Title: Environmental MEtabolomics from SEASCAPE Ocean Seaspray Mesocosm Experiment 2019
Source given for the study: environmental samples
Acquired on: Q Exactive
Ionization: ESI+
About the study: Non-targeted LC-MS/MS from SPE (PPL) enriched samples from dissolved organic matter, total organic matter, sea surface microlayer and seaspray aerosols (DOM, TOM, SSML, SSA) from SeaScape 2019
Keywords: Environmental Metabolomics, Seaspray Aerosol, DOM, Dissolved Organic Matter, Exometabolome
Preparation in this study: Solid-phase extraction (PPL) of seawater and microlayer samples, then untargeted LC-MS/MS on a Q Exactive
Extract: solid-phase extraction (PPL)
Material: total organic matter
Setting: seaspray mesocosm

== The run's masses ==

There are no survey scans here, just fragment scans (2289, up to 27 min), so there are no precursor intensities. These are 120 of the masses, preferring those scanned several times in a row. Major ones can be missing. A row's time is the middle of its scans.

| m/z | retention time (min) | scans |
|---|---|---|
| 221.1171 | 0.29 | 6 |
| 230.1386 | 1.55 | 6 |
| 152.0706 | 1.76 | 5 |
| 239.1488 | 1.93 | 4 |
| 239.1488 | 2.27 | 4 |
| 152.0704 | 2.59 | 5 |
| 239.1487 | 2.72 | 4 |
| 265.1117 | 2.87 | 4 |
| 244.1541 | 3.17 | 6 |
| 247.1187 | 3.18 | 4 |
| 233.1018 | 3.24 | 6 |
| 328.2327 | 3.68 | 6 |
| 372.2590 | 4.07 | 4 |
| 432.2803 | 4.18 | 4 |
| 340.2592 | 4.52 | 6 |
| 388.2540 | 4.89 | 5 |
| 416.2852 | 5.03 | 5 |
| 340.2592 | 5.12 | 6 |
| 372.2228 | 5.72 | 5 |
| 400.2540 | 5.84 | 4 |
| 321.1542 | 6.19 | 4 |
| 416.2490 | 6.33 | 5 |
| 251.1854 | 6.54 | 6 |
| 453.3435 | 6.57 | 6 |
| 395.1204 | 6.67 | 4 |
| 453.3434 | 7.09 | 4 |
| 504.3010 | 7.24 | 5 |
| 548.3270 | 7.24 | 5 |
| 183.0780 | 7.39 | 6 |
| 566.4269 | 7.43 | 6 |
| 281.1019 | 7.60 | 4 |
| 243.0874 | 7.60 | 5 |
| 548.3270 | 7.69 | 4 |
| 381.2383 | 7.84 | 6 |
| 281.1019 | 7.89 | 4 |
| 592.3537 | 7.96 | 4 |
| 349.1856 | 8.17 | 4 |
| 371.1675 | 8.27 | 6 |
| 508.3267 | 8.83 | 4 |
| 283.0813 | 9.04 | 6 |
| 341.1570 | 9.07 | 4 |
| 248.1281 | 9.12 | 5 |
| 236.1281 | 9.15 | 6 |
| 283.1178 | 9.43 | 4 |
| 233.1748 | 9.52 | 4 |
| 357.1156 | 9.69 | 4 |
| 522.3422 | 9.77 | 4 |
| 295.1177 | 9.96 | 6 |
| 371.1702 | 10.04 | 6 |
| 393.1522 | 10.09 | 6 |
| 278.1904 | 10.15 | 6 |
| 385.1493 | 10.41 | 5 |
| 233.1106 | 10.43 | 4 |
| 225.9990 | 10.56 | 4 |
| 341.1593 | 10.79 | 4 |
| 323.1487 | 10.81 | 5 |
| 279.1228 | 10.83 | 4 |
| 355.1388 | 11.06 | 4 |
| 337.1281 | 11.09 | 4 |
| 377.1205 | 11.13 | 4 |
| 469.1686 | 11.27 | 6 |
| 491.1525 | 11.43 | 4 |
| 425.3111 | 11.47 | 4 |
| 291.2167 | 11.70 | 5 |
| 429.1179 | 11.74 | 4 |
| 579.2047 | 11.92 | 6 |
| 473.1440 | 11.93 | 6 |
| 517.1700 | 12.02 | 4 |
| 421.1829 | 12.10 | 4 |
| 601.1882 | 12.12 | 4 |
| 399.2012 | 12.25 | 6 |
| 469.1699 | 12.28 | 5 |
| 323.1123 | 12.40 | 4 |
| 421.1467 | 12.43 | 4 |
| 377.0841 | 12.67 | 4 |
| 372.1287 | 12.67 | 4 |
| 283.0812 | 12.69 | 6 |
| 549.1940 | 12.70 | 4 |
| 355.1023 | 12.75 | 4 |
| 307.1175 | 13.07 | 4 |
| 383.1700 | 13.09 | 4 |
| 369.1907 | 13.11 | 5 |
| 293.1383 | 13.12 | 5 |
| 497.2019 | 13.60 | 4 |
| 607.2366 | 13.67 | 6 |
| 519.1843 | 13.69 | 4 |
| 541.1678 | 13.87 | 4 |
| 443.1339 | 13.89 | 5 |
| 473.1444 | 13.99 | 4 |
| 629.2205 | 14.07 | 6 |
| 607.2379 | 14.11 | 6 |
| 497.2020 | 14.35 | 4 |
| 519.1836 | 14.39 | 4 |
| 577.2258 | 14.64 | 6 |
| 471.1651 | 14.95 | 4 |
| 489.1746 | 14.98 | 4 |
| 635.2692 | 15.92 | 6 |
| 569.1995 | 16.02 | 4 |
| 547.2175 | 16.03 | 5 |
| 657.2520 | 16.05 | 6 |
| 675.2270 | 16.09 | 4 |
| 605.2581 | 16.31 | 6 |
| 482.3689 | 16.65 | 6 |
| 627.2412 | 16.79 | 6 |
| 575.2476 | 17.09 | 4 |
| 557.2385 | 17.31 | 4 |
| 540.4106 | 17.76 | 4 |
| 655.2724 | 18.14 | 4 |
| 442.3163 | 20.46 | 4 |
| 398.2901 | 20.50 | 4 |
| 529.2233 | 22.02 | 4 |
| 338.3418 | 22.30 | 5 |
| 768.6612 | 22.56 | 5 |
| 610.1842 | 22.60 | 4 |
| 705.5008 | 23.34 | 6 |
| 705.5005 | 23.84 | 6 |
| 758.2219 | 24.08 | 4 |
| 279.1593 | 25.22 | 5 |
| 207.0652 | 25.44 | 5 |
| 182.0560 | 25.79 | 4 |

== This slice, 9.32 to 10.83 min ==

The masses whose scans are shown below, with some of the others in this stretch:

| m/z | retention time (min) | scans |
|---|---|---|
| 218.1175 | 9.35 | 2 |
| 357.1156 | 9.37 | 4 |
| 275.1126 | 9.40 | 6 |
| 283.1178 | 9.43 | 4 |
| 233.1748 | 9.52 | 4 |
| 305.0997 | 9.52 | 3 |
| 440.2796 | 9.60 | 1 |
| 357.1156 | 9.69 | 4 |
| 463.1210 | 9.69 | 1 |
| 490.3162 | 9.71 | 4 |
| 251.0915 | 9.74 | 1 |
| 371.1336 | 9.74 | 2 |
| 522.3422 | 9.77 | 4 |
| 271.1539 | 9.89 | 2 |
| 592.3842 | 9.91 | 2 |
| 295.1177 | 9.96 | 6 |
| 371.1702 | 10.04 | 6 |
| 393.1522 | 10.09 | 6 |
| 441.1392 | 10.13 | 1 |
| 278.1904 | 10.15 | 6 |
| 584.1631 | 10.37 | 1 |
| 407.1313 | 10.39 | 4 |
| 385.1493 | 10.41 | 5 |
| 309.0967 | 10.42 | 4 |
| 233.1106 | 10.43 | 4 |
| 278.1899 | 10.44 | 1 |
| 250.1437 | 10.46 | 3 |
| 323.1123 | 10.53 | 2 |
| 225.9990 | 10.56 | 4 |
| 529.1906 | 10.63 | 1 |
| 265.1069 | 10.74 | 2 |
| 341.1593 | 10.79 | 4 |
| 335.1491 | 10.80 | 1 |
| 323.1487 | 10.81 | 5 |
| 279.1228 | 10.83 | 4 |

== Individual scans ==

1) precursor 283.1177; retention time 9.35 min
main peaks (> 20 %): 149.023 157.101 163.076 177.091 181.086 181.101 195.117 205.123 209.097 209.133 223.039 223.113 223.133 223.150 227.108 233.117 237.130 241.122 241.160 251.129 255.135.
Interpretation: Ion formula probably C14H19O6+. A better scan would help confirm this.

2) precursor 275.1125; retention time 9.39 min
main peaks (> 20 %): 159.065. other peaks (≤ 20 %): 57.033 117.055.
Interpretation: Assigned product ions: 159.065 C7H11O4+, 117.055 C5H9O3+, 57.033 C3H5O+. Ion formula probably C12H19O7+. Estimated probability 0.57.
Ranked candidates for C12H18O7 [M+H]+: 0.09 2,3-diacetyloxypropyl 4-oxopentanoate, CC(=O)CCC(=O)OCC(COC(C)=O)OC(C)=O; 0.08 CC(=O)CCC(=O)OC(COC(C)=O)COC(C)=O (in silico); 0.83 other

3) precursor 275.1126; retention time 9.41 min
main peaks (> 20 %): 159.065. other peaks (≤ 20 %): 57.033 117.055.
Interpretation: Assigned product ions: 159.065 C7H11O4+, 117.055 C5H9O3+, 57.033 C3H5O+. Ion formula probably C12H19O7+. Estimated probability 0.57.
Ranked candidates for C12H18O7 [M+H]+: 0.09 2,3-diacetyloxypropyl 4-oxopentanoate, CC(=O)CCC(=O)OCC(COC(C)=O)OC(C)=O; 0.08 CC(=O)CCC(=O)OC(COC(C)=O)COC(C)=O (in silico); 0.83 other

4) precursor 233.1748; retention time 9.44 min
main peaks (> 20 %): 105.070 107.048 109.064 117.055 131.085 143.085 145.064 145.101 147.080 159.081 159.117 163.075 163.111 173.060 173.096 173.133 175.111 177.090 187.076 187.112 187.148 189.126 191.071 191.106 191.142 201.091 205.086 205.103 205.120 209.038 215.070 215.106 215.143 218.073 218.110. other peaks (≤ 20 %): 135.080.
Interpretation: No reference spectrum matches. No confident formula. Low-mass fragments fit 117.055 C5H9O3+.

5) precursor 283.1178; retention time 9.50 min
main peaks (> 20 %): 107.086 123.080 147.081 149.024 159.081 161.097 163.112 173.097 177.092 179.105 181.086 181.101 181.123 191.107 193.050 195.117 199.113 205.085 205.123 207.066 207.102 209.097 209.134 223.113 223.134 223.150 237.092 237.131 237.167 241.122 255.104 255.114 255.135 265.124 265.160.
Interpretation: Assigned ions: 205.085 C12H13O3+, 181.086 C10H13O3+, 149.024 C8H5O3+, 123.080 C8H11O+. Ion formula probably C14H19O6+. Estimated probability 0.61.

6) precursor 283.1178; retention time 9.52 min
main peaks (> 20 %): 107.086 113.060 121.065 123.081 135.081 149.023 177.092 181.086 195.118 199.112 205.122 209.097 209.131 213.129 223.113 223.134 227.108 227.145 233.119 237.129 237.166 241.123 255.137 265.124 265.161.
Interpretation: Ion formula probably C14H19O6+. A better scan would help confirm this.

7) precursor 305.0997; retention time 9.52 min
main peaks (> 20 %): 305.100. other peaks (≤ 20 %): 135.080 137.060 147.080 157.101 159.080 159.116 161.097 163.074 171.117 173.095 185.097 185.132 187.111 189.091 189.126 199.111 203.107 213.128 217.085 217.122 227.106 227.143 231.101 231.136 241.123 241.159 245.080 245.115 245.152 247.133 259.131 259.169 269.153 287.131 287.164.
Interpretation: Ion formula probably C14H18NaO6+. A better scan would help confirm this. Estimated probability 0.86.

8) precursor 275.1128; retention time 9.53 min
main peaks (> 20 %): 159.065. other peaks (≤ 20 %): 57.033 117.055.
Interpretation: Fragment formulas: 159.065 C7H11O4+, 117.055 C5H9O3+, 57.033 C3H5O+. Ion formula probably C12H19O7+. Estimated probability 0.57.
Ranked candidates for C12H18O7 [M+H]+: 0.09 2,3-diacetyloxypropyl 4-oxopentanoate, CC(=O)CCC(=O)OCC(COC(C)=O)OC(C)=O; 0.08 CC(=O)CCC(=O)OC(COC(C)=O)COC(C)=O (in silico); 0.83 other

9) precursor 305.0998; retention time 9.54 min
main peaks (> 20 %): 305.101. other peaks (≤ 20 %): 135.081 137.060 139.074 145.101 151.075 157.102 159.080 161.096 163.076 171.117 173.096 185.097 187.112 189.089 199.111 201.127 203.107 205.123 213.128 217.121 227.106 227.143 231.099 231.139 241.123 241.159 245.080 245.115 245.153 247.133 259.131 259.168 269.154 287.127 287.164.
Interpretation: Ion formula probably C14H18NaO6+. A better scan would help confirm this. Estimated probability 0.86.

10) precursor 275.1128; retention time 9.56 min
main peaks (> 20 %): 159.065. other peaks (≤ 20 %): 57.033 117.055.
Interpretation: Peaks explained: 159.065 C7H11O4+, 117.055 C5H9O3+, 57.033 C3H5O+. Ion formula probably C12H19O7+. Estimated probability 0.57.
Ranked candidates for C12H18O7 [M+H]+: 0.09 2,3-diacetyloxypropyl 4-oxopentanoate, CC(=O)CCC(=O)OCC(COC(C)=O)OC(C)=O; 0.08 CC(=O)CCC(=O)OC(COC(C)=O)COC(C)=O (in silico); 0.83 other

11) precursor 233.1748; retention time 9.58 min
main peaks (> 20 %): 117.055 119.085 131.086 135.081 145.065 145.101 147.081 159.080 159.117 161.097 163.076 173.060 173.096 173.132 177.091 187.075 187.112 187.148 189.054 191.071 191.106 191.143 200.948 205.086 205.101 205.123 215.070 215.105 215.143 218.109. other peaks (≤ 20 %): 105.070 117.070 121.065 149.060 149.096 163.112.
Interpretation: Ion formula probably C12H25O4+. The call may need more than this one scan.

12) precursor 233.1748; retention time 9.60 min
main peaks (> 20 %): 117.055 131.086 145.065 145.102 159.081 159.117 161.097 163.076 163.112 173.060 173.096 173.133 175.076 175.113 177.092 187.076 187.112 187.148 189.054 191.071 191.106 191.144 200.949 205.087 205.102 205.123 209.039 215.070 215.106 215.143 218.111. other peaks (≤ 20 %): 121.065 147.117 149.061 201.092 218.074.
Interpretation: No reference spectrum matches. No confident formula. Low-mass fragments fit 117.055 C5H9O3+.

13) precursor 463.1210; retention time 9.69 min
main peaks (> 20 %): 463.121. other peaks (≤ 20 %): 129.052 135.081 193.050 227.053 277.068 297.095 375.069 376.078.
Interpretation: Fragments: 375.069 C16H16NaO9+, 277.068 C12H14NaO6+, 227.053 C8H12NaO6+. Ion C20H24NaO11+, likely [M+Na]+ of C20H24O11; structure open. Estimated probability 0.94. Likely class: Carboxylic acids and derivatives.

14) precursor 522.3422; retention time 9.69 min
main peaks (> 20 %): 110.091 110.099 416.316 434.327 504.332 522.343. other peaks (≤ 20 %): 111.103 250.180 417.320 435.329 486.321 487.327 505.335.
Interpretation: Assigned ions: 504.332 C29H46NO6+, 434.327 C26H44NO4+, 416.316 C26H42NO3+. Ion formula probably C29H48NO7+.

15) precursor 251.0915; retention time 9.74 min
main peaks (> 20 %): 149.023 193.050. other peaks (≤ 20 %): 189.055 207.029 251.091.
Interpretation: Peaks explained: 207.029 C10H7O5+, 193.050 C10H9O4+, 189.055 C11H9O3+, 149.023 C8H5O3+. The ion is C13H15O5+. Estimated probability 0.99. Likely class: Benzene and substituted derivatives.

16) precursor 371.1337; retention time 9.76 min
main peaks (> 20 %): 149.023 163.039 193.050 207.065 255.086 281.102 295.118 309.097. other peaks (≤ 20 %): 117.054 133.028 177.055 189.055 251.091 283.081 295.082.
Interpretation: Peaks explained: 193.050 C10H9O4+, 149.023 C8H5O3+. Ion C17H23O9+, likely [M+H]+ of C17H22O9; structure open. Estimated probability 0.92. Likely class: Benzene and substituted derivatives.

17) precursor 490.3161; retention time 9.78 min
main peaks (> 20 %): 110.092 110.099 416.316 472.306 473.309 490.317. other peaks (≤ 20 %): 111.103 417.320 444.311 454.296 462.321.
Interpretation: Ion C28H44NO6+, likely [M+H]+ of C28H43NO6; structure open.

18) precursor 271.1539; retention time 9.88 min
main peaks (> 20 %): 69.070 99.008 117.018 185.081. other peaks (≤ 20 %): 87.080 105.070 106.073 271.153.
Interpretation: Assigned ions: 185.081 C9H13O4+, 99.008 C4H3O3+, 69.070 C5H9+. Ion formula probably C14H23O5+. Estimated probability 0.57.

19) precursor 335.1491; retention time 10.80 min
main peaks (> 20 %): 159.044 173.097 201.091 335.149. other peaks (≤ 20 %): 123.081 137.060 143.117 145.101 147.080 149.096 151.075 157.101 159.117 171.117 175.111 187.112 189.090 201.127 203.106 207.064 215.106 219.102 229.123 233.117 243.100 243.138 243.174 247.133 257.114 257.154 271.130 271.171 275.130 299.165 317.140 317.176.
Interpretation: Fragments: 229.123 C15H17O2+, 201.091 C13H13O2+, 173.097 C12H13O+, 159.044 C10H7O2+. Ion C18H23O6+, likely [M+H]+ of C18H22O6; structure open. Estimated probability 0.80.

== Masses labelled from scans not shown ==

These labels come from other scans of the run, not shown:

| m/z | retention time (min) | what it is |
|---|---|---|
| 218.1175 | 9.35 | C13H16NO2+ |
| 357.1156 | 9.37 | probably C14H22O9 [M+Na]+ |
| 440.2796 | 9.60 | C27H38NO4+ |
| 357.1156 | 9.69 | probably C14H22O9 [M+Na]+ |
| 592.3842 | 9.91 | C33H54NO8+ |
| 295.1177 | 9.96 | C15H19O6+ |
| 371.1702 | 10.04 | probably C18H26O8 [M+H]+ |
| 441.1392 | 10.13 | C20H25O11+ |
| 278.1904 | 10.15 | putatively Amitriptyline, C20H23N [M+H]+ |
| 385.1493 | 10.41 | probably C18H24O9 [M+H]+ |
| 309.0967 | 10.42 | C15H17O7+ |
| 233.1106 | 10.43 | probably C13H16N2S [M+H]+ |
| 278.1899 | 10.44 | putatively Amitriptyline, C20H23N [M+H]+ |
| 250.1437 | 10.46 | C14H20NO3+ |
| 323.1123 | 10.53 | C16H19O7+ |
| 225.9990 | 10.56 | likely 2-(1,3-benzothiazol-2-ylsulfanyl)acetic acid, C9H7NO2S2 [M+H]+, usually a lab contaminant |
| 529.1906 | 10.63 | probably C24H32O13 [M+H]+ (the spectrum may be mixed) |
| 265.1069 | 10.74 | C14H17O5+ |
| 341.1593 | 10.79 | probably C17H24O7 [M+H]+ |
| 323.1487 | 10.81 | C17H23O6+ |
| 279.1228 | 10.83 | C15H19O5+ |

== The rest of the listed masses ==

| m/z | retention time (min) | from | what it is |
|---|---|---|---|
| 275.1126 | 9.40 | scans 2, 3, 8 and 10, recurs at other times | tentatively C12H19O7+ (perhaps background, or a peak's tail) |
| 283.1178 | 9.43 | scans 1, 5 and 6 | tentatively C14H19O6+ |
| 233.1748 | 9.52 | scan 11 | tentatively C12H25O4+ |
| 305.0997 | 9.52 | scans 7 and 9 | tentatively C14H18NaO6+ |
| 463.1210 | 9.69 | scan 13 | probably C20H24O11 [M+Na]+ |
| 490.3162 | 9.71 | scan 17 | probably C28H43NO6 [M+H]+ |
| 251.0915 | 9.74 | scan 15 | C13H15O5+ |
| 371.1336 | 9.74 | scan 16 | probably C17H22O9 [M+H]+ |
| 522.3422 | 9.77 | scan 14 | tentatively C29H48NO7+ |
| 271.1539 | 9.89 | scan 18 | tentatively C14H23O5+ |
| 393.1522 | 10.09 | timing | probably [M+Na]+ of the molecule that gives 371.1702 (C18H26O8) |
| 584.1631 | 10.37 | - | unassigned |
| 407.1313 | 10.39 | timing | probably [M+Na]+ of the molecule that gives 385.1493 (C18H24O9) |
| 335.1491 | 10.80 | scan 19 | probably C18H22O6 [M+H]+ |

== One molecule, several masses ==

- At 10.04 min, 2 masses probably come from one molecule, C18H26O8: 371.1702 [M+H]+ and 393.1522 [M+Na]+.
- At 10.41 min, 2 masses probably come from one molecule, C18H24O9: 385.1493 [M+H]+ and 407.1313 [M+Na]+.